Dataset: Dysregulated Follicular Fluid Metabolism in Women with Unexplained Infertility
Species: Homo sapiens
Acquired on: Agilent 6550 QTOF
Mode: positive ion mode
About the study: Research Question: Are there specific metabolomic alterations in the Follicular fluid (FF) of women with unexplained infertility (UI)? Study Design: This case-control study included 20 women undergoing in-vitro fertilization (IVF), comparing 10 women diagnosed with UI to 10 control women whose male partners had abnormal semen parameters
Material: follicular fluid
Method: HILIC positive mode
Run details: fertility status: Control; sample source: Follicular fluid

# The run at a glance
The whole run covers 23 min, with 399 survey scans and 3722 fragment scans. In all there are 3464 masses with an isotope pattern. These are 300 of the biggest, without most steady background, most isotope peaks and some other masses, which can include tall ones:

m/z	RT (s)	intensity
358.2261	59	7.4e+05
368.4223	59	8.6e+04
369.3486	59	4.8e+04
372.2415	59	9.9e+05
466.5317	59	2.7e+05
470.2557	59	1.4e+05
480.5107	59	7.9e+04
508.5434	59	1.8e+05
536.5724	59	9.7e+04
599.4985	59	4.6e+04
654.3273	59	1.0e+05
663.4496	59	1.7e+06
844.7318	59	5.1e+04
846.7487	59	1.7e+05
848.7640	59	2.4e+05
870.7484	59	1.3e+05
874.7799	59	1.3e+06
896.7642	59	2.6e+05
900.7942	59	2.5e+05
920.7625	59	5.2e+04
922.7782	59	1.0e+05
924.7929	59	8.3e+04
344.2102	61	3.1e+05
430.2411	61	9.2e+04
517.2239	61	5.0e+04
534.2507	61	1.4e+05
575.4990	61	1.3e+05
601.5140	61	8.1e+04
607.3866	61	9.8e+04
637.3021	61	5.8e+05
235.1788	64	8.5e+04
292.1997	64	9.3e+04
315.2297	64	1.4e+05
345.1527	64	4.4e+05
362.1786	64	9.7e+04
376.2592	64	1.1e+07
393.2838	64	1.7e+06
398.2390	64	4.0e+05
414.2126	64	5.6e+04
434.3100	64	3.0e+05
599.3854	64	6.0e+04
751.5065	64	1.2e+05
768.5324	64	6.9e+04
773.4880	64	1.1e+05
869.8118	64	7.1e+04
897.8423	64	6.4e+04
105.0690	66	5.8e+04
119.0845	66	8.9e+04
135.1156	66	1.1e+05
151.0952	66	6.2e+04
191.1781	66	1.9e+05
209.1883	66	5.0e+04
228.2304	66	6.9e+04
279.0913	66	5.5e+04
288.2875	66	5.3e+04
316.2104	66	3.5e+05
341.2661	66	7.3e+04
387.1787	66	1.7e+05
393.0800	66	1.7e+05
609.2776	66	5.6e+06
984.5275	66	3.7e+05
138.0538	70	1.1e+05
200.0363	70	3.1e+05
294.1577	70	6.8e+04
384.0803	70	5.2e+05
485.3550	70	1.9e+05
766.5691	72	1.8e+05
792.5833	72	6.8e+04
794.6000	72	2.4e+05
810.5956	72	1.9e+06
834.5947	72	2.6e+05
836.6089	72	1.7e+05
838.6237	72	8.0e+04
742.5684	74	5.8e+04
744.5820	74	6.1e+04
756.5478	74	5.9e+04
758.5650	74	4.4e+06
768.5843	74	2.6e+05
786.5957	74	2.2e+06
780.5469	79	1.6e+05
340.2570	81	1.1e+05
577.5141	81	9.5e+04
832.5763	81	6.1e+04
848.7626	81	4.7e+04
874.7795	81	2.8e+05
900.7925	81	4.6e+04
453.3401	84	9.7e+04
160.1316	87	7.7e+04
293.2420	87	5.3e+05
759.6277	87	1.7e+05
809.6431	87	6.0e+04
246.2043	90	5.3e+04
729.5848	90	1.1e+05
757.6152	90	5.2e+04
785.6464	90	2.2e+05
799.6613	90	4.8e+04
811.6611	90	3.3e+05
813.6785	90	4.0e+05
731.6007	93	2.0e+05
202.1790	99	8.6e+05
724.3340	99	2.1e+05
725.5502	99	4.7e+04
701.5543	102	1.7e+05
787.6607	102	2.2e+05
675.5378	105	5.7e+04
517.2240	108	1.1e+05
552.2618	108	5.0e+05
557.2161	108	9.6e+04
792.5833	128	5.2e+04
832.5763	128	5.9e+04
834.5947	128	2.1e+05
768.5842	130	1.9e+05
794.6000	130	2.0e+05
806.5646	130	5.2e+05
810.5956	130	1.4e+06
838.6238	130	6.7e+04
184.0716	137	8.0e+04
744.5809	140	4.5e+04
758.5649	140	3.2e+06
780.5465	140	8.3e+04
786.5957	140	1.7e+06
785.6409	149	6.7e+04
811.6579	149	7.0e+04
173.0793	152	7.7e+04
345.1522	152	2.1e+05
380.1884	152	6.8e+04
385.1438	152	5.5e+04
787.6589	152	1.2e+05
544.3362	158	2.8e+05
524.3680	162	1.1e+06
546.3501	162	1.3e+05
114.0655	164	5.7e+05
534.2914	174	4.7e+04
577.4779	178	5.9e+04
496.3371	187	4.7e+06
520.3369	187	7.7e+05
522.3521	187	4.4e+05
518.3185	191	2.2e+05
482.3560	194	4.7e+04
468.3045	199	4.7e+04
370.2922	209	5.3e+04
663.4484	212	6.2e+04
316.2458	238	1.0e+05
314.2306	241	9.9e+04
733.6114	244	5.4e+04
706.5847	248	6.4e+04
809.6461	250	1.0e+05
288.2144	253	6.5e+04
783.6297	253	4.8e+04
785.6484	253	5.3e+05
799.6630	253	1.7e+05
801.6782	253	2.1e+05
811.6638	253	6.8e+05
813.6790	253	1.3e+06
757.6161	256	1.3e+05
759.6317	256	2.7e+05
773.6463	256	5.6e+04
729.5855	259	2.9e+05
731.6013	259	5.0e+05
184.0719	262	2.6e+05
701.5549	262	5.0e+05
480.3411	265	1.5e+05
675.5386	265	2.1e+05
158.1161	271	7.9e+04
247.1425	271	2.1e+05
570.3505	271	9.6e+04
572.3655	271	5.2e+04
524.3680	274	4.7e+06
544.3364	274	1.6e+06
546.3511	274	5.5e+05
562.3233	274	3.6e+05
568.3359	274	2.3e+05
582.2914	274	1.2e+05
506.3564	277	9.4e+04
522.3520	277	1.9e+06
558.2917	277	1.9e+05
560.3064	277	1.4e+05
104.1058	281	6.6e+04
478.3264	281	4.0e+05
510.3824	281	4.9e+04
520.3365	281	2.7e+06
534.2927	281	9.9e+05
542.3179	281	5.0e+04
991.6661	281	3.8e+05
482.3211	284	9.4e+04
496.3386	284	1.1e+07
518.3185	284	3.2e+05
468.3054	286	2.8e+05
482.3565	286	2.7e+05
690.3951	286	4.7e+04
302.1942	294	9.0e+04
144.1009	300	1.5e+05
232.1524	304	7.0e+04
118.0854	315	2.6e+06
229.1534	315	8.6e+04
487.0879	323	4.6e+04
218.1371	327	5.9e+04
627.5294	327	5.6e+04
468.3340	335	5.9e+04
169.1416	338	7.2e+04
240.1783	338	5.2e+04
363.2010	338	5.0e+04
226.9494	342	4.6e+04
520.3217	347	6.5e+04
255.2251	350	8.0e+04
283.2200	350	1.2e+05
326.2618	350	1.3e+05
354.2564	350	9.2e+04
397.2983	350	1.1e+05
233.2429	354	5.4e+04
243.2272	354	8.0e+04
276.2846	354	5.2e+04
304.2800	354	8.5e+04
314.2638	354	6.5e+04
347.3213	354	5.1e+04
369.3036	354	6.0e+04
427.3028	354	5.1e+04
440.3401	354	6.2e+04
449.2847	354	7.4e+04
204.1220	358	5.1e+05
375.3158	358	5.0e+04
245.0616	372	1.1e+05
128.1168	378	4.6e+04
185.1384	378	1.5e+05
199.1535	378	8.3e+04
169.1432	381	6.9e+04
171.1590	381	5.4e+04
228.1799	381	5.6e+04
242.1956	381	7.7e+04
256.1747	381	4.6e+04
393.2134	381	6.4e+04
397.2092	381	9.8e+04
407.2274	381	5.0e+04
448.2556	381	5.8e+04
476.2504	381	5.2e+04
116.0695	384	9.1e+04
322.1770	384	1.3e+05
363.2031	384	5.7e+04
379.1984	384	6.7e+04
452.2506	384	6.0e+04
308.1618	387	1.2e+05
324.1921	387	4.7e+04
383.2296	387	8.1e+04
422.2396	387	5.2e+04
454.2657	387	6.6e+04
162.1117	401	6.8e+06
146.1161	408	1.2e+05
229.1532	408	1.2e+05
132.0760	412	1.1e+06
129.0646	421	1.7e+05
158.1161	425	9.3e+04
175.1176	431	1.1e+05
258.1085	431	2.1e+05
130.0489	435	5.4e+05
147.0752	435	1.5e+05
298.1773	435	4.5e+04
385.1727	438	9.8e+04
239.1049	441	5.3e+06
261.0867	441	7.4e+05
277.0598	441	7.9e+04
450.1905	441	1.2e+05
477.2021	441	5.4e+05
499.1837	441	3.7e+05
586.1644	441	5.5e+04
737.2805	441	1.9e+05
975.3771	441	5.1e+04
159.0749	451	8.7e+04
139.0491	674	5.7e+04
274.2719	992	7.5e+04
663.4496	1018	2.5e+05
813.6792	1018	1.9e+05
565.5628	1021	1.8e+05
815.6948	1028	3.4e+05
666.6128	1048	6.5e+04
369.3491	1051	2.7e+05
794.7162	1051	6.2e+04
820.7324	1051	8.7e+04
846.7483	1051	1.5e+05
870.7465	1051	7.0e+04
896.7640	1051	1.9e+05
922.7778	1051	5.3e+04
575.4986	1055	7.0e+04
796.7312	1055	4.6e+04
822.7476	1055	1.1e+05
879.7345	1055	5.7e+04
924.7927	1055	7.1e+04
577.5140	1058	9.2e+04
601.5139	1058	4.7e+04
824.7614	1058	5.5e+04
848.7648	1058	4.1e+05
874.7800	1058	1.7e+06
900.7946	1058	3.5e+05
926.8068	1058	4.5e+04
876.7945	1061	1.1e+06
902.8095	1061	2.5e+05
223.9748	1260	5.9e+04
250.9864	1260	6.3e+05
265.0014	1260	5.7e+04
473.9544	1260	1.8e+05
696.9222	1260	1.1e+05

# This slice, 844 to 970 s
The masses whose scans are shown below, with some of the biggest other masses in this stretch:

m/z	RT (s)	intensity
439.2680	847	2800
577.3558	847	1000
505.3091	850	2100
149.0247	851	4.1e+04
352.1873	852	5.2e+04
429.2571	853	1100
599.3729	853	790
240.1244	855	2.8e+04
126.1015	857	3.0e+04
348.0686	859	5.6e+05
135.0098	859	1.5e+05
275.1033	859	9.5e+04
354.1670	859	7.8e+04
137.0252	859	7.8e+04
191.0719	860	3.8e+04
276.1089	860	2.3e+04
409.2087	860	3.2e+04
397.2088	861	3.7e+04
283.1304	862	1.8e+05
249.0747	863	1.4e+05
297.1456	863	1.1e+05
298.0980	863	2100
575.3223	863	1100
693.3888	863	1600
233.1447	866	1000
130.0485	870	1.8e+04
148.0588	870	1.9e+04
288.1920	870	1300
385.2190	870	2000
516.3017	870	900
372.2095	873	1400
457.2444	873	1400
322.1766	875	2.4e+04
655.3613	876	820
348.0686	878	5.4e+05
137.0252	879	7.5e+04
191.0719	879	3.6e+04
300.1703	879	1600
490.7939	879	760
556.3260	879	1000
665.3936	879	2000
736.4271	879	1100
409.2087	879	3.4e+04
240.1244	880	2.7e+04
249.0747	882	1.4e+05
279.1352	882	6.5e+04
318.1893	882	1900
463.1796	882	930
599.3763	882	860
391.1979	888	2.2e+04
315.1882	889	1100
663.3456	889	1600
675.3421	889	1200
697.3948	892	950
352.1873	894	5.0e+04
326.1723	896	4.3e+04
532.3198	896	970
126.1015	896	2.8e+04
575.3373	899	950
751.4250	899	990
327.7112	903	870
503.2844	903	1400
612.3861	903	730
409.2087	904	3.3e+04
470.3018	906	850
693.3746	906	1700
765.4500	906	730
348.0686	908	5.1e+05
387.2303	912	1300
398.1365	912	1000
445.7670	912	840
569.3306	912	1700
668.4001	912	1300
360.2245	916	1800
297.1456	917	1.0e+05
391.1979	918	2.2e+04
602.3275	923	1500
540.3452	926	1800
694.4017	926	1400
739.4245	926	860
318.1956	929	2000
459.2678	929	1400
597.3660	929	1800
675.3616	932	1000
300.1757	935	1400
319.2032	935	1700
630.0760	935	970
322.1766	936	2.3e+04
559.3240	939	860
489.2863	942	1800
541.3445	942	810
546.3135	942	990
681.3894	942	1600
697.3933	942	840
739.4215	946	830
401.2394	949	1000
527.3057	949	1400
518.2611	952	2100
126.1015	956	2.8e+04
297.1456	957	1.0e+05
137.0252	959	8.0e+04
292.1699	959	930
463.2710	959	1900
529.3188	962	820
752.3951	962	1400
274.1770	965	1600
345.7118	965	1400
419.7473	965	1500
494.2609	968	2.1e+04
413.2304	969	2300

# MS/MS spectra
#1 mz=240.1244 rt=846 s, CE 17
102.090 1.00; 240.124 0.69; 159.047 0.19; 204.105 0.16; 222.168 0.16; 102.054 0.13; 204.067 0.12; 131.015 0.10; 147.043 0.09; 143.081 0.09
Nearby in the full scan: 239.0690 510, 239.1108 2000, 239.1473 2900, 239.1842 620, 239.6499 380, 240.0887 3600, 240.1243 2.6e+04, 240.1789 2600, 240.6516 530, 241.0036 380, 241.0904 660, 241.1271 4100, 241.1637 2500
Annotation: By mass alone: 102.090 C5H12NO+. No formula scored well. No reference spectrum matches.

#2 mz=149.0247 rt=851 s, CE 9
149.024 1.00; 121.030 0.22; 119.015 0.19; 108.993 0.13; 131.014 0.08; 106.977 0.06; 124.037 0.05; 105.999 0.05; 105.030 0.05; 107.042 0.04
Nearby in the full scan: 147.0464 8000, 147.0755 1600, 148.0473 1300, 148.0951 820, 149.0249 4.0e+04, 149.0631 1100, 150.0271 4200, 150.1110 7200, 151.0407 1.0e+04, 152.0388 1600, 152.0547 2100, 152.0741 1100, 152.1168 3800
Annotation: Neutral losses: H2O to 131.014, CO to 121.030, CH2O to 119.015, C3H6 to 106.977. No formula scored well. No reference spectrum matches.

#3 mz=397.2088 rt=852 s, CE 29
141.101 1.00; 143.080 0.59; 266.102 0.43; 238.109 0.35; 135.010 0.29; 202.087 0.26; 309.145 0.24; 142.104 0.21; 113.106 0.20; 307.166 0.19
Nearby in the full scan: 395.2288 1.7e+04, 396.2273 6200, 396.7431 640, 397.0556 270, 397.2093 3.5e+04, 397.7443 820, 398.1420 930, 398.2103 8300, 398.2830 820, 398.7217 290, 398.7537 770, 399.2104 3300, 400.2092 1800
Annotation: By mass alone: 141.101 C7H13N2O+. No formula scored well. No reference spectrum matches.

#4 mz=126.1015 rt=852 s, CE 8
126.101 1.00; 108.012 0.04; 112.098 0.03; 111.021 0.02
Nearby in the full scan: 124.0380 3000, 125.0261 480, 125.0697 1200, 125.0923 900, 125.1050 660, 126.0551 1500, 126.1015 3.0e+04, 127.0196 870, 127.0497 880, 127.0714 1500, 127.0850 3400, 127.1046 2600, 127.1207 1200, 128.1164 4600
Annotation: Best ion formula, uncertain: C6H12N3+.

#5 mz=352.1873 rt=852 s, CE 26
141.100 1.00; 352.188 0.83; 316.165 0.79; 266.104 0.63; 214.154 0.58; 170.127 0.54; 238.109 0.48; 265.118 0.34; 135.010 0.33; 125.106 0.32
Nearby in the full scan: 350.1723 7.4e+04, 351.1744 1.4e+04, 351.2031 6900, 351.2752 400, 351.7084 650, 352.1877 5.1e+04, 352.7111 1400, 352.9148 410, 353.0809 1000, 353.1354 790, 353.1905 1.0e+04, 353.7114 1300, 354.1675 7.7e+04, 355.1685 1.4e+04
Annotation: Neutral losses: 2 H2O to 316.165. By mass alone: 125.106 C7H13N2+. No formula scored well. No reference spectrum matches.

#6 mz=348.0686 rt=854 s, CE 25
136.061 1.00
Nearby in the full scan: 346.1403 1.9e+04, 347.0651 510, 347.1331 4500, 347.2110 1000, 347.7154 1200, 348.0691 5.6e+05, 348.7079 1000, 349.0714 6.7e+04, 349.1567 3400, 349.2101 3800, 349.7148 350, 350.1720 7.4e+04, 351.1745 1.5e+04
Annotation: [M+H]+ of C10H14N5O7P; probably adenosine 5'-monophosphate, Nc1ncnc2c1ncn2C1OC(COP(=O)(O)O)C(O)C1O or a near isomer.
Structure candidates for C10H14N5O7P [M+H]+, most likely first:
adenosine 5'-monophosphate, Nc1ncnc2c1ncn2C1OC(COP(=O)(O)O)C(O)C1O: 0.29
3'-AMP, Nc1ncnc2c1ncn2C1OC(CO)C(OP(=O)(O)O)C1O: 0.05
2'-Adenylic acid, Nc1ncnc2c1ncn2C1OC(CO)C(O)C1OP(=O)(O)O: 0.04
something else: 0.62

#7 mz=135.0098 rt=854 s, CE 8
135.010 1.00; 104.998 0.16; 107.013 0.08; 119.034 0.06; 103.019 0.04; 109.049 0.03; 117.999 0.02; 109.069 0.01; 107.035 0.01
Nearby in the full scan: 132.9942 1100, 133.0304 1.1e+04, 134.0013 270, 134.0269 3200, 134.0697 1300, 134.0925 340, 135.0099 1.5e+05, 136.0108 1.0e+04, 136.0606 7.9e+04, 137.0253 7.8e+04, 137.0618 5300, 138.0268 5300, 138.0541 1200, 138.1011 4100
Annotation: No formula scored well. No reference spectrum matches.

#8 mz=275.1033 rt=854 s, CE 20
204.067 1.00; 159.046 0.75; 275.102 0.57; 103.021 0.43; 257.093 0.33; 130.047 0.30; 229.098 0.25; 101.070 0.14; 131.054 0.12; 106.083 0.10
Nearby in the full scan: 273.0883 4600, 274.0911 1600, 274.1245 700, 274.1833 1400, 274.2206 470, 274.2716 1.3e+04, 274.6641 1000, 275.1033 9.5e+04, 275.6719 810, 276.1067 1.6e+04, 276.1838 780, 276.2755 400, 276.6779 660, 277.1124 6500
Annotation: Neutral losses: H2O to 257.093, CH2O2 to 229.098. By mass alone: 101.070 C4H9N2O+. No formula scored well. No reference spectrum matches.

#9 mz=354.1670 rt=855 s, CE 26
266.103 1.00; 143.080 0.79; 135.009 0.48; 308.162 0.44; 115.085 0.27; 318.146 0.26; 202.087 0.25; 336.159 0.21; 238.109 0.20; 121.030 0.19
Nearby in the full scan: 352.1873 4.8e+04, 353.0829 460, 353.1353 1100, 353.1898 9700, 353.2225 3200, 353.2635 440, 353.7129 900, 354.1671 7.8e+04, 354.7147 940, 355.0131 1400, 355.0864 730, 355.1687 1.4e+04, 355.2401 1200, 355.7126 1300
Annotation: Neutral losses: 2 H2O to 318.146, CH2O2 to 308.162. No formula scored well. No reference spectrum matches.

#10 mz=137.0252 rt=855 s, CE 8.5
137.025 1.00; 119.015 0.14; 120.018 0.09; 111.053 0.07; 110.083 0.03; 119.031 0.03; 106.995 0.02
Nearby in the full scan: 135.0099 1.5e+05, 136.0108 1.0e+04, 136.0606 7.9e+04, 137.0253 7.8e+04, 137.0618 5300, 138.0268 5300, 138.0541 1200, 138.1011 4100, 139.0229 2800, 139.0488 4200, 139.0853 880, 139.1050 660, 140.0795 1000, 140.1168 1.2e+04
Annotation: Neutral losses: H2O to 119.015. Best ion formula, uncertain: C4H9O3S+.

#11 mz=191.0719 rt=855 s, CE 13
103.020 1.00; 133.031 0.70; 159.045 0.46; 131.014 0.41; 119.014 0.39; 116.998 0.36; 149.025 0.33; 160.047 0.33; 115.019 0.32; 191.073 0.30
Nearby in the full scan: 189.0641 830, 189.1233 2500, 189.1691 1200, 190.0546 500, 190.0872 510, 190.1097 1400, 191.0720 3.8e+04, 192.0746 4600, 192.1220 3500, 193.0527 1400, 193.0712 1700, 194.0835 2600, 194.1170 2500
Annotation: Neutral losses: CH4O to 159.045, C3H6 to 149.025. No formula scored well. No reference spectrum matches.

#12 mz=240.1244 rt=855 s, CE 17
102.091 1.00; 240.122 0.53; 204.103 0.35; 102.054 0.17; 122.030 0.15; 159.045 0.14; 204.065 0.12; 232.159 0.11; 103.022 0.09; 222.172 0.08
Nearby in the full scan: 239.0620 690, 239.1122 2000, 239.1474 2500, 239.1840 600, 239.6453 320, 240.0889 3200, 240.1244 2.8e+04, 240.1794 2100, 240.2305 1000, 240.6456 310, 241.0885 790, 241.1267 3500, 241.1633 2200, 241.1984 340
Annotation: Neutral losses: 2 H2O to 204.103. By mass alone: 102.091 C5H12NO+. No formula scored well. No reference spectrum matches.

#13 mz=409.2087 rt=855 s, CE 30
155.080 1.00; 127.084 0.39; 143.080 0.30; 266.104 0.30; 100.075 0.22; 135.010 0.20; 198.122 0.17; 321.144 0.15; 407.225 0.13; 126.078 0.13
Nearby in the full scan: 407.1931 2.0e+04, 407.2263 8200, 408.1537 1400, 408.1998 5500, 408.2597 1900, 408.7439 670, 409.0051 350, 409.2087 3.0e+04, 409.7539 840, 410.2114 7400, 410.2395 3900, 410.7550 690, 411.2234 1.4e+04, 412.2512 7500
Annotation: By mass alone: 155.080 C7H11N2O2+, 143.080 C6H11N2O2+, 100.075 C5H10NO+. No formula scored well. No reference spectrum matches.

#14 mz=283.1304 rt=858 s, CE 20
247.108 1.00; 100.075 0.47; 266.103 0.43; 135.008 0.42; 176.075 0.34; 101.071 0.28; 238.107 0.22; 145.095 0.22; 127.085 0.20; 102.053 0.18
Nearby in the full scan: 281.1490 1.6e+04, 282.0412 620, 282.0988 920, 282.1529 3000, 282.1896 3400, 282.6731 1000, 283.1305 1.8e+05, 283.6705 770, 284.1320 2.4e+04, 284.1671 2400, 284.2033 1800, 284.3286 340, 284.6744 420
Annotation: Neutral losses: NH3 to 266.103, 2 H2O to 247.108. Likely formula C10H22N2O5S ([M+H]+, ion C10H23N2O5S+).

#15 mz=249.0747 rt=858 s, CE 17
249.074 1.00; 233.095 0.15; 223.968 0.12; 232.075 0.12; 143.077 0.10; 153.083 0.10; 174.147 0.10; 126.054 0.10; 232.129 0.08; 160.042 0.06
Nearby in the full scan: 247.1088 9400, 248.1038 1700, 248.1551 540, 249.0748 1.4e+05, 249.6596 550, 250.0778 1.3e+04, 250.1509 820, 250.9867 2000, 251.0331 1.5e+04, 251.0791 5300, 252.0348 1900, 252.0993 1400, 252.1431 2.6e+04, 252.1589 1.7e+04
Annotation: By mass alone: 126.054 C6H8NO2+. No formula scored well. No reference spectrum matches.

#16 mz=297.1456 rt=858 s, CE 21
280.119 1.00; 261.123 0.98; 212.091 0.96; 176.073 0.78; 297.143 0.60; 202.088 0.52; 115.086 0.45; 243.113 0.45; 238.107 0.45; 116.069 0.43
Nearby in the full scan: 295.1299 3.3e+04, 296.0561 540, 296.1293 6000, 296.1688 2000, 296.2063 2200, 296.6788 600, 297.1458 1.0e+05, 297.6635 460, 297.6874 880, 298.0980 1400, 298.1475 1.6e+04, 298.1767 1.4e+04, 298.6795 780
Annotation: Neutral losses: NH3 to 280.119, 3 H2O to 243.113. By mass alone: 115.086 C5H11N2O+. No formula scored well. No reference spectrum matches.

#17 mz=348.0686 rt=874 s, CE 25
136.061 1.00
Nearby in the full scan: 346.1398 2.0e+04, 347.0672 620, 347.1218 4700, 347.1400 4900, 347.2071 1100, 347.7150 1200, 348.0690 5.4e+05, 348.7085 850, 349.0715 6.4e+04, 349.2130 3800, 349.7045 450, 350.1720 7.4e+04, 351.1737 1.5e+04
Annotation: [M+H]+ of C10H14N5O7P; probably adenosine 5'-monophosphate, Nc1ncnc2c1ncn2C1OC(COP(=O)(O)O)C(O)C1O or a near isomer.
Structure candidates for C10H14N5O7P [M+H]+, most likely first:
adenosine 5'-monophosphate, Nc1ncnc2c1ncn2C1OC(COP(=O)(O)O)C(O)C1O: 0.29
3'-AMP, Nc1ncnc2c1ncn2C1OC(CO)C(OP(=O)(O)O)C1O: 0.05
2'-Adenylic acid, Nc1ncnc2c1ncn2C1OC(CO)C(O)C1OP(=O)(O)O: 0.04
something else: 0.62

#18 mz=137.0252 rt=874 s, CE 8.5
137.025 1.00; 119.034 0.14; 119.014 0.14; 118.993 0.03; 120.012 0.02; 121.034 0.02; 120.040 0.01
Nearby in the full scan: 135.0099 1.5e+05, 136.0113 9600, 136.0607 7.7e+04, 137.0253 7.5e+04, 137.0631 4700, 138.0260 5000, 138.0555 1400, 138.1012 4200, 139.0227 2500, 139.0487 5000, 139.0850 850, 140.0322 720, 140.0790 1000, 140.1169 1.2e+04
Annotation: Neutral losses: H2O to 119.014. Best ion formula, uncertain: C4H9O3S+. A better scan would help confirm this.

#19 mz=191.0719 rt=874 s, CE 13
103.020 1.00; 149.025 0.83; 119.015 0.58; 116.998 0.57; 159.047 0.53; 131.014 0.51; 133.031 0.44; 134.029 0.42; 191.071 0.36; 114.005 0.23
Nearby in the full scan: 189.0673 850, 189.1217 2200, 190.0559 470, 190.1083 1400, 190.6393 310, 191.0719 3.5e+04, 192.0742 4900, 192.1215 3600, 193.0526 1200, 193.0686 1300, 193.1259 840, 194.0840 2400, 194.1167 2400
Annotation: Neutral losses: C3H6 to 149.025. No formula scored well. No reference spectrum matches.

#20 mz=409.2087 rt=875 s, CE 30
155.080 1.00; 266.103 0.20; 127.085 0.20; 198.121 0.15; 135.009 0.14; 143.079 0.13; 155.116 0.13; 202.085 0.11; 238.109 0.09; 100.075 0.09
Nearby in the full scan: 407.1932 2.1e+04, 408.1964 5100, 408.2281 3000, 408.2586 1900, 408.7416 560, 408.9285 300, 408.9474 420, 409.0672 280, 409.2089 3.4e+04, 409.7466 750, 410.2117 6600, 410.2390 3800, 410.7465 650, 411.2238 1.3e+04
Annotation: By mass alone: 155.080 C7H11N2O2+, 127.085 C6H11N2O+, 100.075 C5H10NO+. Formula candidates: C19H30ClN6O2+, score 0.90. Top candidate: [M+H]+ of C19H29ClN6O2. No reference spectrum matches.

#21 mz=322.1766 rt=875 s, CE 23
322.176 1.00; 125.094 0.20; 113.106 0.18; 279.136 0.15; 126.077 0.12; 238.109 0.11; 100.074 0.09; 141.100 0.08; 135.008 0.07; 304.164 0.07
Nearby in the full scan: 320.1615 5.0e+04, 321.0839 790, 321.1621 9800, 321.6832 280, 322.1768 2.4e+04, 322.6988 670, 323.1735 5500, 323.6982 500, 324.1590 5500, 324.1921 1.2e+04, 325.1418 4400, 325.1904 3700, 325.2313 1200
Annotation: By mass alone: 113.106 C6H13N2+. No formula scored well. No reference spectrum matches.

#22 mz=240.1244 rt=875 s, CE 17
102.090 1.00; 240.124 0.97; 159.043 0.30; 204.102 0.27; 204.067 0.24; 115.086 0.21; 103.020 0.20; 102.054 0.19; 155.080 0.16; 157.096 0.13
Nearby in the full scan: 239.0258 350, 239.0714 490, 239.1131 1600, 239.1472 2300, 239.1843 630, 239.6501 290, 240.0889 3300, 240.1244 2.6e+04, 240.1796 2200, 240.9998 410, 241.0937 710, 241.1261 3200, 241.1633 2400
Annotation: No formula scored well. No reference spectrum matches.

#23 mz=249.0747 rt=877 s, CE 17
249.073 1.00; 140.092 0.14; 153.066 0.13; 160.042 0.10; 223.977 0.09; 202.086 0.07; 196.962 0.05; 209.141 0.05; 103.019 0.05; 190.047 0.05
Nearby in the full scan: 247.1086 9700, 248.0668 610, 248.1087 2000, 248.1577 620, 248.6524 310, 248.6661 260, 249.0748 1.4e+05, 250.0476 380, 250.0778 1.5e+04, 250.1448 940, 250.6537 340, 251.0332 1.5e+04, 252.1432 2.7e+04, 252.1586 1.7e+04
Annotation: By mass alone: 140.092 C5H10N5+. No formula scored well. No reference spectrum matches.

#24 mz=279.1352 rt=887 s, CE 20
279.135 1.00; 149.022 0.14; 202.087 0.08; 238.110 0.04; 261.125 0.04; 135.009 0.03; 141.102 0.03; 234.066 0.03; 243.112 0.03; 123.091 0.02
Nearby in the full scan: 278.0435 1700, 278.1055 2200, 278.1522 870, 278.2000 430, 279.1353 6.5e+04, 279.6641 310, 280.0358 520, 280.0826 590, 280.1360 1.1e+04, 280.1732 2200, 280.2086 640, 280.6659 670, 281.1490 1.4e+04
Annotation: Neutral losses: H2O to 261.125. No formula scored well. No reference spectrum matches.

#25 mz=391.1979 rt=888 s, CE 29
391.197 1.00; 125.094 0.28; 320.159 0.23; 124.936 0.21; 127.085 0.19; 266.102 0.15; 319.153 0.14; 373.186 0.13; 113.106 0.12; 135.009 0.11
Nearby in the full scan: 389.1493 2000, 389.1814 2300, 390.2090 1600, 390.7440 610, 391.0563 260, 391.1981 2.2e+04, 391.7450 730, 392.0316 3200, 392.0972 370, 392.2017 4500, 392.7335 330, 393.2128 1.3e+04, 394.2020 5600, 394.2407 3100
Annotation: No formula scored well. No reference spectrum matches.

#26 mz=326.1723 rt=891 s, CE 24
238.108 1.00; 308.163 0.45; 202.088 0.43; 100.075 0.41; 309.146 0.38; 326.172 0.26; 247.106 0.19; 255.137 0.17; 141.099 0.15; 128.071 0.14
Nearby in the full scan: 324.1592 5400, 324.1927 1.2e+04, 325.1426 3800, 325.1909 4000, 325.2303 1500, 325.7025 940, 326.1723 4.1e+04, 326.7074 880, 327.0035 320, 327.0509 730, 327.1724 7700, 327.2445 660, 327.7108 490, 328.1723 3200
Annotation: Neutral losses: NH3 to 309.146, H2O to 308.163. No formula scored well. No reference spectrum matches.

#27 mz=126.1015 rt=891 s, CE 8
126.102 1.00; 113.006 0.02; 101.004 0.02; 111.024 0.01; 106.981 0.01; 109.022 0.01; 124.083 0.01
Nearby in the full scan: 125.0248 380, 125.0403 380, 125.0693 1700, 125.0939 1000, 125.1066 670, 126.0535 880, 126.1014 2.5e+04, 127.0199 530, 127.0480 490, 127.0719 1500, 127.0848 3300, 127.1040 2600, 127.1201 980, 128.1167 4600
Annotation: Best ion formula, uncertain: C6H12N3+. A better scan would help confirm this.

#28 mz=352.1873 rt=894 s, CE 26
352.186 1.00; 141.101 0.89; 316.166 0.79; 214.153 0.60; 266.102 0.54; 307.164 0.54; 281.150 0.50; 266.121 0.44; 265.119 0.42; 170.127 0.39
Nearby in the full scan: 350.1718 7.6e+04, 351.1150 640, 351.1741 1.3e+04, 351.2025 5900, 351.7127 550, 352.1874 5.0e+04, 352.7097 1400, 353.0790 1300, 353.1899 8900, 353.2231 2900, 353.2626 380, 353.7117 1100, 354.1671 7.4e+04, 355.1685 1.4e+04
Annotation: Neutral losses: 2 H2O to 316.166. By mass alone: 141.101 C7H13N2O+. Formula candidates: C14H30N3O5S+, score 0.72. Top candidate: [M+H]+ of C14H29N3O5S. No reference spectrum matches.

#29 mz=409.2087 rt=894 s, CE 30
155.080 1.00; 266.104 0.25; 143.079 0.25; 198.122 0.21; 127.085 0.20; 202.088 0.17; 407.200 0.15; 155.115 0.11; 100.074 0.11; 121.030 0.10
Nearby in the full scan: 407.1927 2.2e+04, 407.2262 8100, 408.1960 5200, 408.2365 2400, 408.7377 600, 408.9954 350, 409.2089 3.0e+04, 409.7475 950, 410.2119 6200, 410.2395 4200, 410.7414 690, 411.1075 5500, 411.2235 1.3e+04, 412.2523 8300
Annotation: Formula only (level 4): C19H29ClN6O2, [M+H]+.

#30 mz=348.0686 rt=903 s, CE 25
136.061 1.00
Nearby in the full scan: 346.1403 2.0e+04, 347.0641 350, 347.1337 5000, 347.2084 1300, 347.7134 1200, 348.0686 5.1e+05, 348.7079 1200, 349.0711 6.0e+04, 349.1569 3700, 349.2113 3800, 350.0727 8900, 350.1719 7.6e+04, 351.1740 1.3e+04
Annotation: Best ion formula, uncertain: C10H15N5O7P+. A better scan would help confirm this.
Structure candidates for C10H14N5O7P [M+H]+, most likely first:
2'-Adenylic acid, Nc1ncnc2c1ncn2C1OC(CO)C(O)C1OP(=O)(O)O: 0.20
3'-AMP, Nc1ncnc2c1ncn2C1OC(CO)C(OP(=O)(O)O)C1O: 0.03
adenosine 5'-monophosphate, Nc1ncnc2c1ncn2C1OC(COP(=O)(O)O)C(O)C1O: 0.03
something else: 0.74

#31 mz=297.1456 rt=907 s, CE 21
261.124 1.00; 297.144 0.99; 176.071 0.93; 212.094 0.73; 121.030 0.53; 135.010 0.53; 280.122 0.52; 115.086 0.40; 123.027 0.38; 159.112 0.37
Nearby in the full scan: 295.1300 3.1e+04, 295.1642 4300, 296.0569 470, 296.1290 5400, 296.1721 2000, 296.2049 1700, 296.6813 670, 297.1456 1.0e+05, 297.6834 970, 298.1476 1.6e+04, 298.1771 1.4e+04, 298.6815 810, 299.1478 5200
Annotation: Neutral losses: 2 H2O to 261.124. By mass alone: 159.112 C7H15N2O2+, 115.086 C5H11N2O+. No formula scored well. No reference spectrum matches.

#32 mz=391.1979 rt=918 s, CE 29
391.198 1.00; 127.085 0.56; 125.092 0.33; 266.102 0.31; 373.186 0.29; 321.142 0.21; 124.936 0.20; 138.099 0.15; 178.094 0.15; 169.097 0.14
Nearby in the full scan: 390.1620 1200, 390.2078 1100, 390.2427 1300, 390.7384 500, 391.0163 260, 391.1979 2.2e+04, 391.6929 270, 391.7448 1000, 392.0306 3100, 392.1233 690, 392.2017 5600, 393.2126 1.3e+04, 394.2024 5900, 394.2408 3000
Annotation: By mass alone: 127.085 C6H11N2O+. No formula scored well. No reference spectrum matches.

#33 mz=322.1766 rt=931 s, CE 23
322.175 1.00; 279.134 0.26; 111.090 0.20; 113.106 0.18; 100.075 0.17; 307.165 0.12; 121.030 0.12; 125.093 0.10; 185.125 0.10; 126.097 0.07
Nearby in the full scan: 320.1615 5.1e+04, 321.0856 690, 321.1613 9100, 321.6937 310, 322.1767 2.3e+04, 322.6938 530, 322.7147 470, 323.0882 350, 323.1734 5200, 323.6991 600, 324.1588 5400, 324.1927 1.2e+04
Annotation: By mass alone: 113.106 C6H13N2+, 100.075 C5H10NO+. No formula scored well. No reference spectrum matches.

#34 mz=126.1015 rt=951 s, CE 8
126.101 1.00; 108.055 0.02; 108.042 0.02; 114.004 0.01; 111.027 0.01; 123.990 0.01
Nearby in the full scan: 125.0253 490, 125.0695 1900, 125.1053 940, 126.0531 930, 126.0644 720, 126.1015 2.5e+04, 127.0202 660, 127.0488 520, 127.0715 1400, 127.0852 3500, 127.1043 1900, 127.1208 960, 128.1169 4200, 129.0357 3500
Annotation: Best ion formula, uncertain: C6H12N3+.

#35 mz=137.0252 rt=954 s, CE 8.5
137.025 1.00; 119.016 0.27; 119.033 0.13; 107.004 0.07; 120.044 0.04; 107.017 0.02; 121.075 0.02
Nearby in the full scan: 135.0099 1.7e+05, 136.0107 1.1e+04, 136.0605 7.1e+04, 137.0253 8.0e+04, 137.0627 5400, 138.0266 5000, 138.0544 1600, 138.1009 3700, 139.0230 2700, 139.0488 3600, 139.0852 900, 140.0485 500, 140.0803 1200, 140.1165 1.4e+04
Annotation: Neutral losses: H2O to 119.016. Best ion formula, uncertain: C4H9O3S+. A better scan would help confirm this.

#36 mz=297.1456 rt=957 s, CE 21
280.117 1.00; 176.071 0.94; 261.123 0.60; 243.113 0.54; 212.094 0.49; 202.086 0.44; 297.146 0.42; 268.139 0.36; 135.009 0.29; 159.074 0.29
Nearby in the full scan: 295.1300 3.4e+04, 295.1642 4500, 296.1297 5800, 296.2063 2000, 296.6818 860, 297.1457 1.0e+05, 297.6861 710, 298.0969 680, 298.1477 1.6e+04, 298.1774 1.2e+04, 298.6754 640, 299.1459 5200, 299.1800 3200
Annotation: No formula scored well. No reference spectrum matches.

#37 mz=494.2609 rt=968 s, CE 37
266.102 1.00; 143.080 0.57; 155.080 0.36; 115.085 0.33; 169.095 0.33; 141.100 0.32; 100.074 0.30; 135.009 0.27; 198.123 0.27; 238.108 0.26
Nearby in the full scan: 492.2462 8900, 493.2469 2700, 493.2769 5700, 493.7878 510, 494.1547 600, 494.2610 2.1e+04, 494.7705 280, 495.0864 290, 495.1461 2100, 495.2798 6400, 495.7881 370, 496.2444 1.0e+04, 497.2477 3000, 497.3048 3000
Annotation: By mass alone: 169.095 C8H13N2O2+, 143.080 C6H11N2O2+, 115.085 C5H11N2O+. No formula scored well. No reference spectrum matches.

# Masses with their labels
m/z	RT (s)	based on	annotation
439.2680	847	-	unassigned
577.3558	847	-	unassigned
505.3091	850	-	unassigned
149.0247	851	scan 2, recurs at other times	unassigned (perhaps background, or a peak's tail)
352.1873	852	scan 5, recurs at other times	unassigned (perhaps background, or a peak's tail)
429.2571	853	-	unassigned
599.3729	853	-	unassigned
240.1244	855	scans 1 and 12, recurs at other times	unassigned (perhaps background, or a peak's tail)
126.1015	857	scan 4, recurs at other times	tentatively C6H12N3+ (perhaps background, or a peak's tail)
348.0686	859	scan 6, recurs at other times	likely adenosine 5'-monophosphate or an isomer, C10H14N5O7P [M+H]+ (perhaps background, or a peak's tail)
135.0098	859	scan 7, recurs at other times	unassigned (perhaps background, or a peak's tail)
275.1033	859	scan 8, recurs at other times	unassigned (perhaps background, or a peak's tail)
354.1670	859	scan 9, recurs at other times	unassigned (perhaps background, or a peak's tail)
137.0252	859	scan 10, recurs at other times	tentatively C4H9O3S+ (perhaps background, or a peak's tail)
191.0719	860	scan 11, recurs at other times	unassigned (perhaps background, or a peak's tail)
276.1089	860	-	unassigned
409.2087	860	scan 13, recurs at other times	unassigned (perhaps background, or a peak's tail)
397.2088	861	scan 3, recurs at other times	unassigned (perhaps background, or a peak's tail)
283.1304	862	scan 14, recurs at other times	probably C10H22N2O5S [M+H]+ (perhaps background, or a peak's tail)
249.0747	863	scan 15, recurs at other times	unassigned (perhaps background, or a peak's tail)
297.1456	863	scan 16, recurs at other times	unassigned (perhaps background, or a peak's tail)
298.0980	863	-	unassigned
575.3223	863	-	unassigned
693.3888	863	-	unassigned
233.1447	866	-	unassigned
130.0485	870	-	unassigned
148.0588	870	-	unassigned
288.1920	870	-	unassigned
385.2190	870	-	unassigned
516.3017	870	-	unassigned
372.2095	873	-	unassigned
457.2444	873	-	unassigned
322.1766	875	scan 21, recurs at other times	unassigned (perhaps background, or a peak's tail)
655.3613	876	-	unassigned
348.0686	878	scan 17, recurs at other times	likely adenosine 5'-monophosphate or an isomer, C10H14N5O7P [M+H]+ (perhaps background, or a peak's tail)
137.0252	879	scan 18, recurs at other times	tentatively C4H9O3S+ (perhaps background, or a peak's tail)
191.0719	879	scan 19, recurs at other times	unassigned (perhaps background, or a peak's tail)
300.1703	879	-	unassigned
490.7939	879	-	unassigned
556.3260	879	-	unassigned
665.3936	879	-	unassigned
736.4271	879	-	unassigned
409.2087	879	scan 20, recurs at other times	unassigned (perhaps background, or a peak's tail)
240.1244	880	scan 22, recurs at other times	unassigned (perhaps background, or a peak's tail)
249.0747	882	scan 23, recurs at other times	unassigned (perhaps background, or a peak's tail)
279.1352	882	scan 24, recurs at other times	unassigned (perhaps background, or a peak's tail)
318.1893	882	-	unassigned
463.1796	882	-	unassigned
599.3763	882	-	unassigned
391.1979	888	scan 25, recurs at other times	unassigned (perhaps background, or a peak's tail)
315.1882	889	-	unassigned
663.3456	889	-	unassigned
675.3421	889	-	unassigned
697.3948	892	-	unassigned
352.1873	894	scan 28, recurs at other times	unassigned (perhaps background, or a peak's tail)
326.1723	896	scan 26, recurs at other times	unassigned (perhaps background, or a peak's tail)
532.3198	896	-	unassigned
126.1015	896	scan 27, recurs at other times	tentatively C6H12N3+ (perhaps background, or a peak's tail)
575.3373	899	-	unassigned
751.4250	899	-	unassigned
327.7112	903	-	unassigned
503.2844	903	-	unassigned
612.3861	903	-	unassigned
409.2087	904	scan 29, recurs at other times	probably C19H29ClN6O2 [M+H]+ (perhaps background, or a peak's tail)
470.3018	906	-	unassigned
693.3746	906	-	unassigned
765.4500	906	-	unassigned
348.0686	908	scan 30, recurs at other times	tentatively C10H15N5O7P+ (perhaps background, or a peak's tail)
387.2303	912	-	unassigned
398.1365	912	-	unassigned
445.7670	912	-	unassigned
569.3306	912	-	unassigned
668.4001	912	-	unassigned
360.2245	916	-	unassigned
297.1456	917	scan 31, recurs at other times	unassigned (perhaps background, or a peak's tail)
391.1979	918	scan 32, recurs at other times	unassigned (perhaps background, or a peak's tail)
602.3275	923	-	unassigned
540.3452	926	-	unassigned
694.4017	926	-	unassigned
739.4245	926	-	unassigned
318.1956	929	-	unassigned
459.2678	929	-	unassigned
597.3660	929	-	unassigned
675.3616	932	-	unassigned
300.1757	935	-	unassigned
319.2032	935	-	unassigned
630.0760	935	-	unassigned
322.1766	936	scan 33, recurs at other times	unassigned (perhaps background, or a peak's tail)
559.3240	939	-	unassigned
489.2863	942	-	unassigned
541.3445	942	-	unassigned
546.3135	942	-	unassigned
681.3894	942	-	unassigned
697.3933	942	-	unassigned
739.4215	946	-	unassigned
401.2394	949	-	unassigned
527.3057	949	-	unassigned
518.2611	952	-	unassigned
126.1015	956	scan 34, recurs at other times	tentatively C6H12N3+ (perhaps background, or a peak's tail)
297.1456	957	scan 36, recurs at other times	unassigned (perhaps background, or a peak's tail)
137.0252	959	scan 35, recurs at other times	tentatively C4H9O3S+ (perhaps background, or a peak's tail)
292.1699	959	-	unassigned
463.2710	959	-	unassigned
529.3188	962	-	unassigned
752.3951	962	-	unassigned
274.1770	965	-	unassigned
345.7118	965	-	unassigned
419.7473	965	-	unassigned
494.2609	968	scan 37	unassigned
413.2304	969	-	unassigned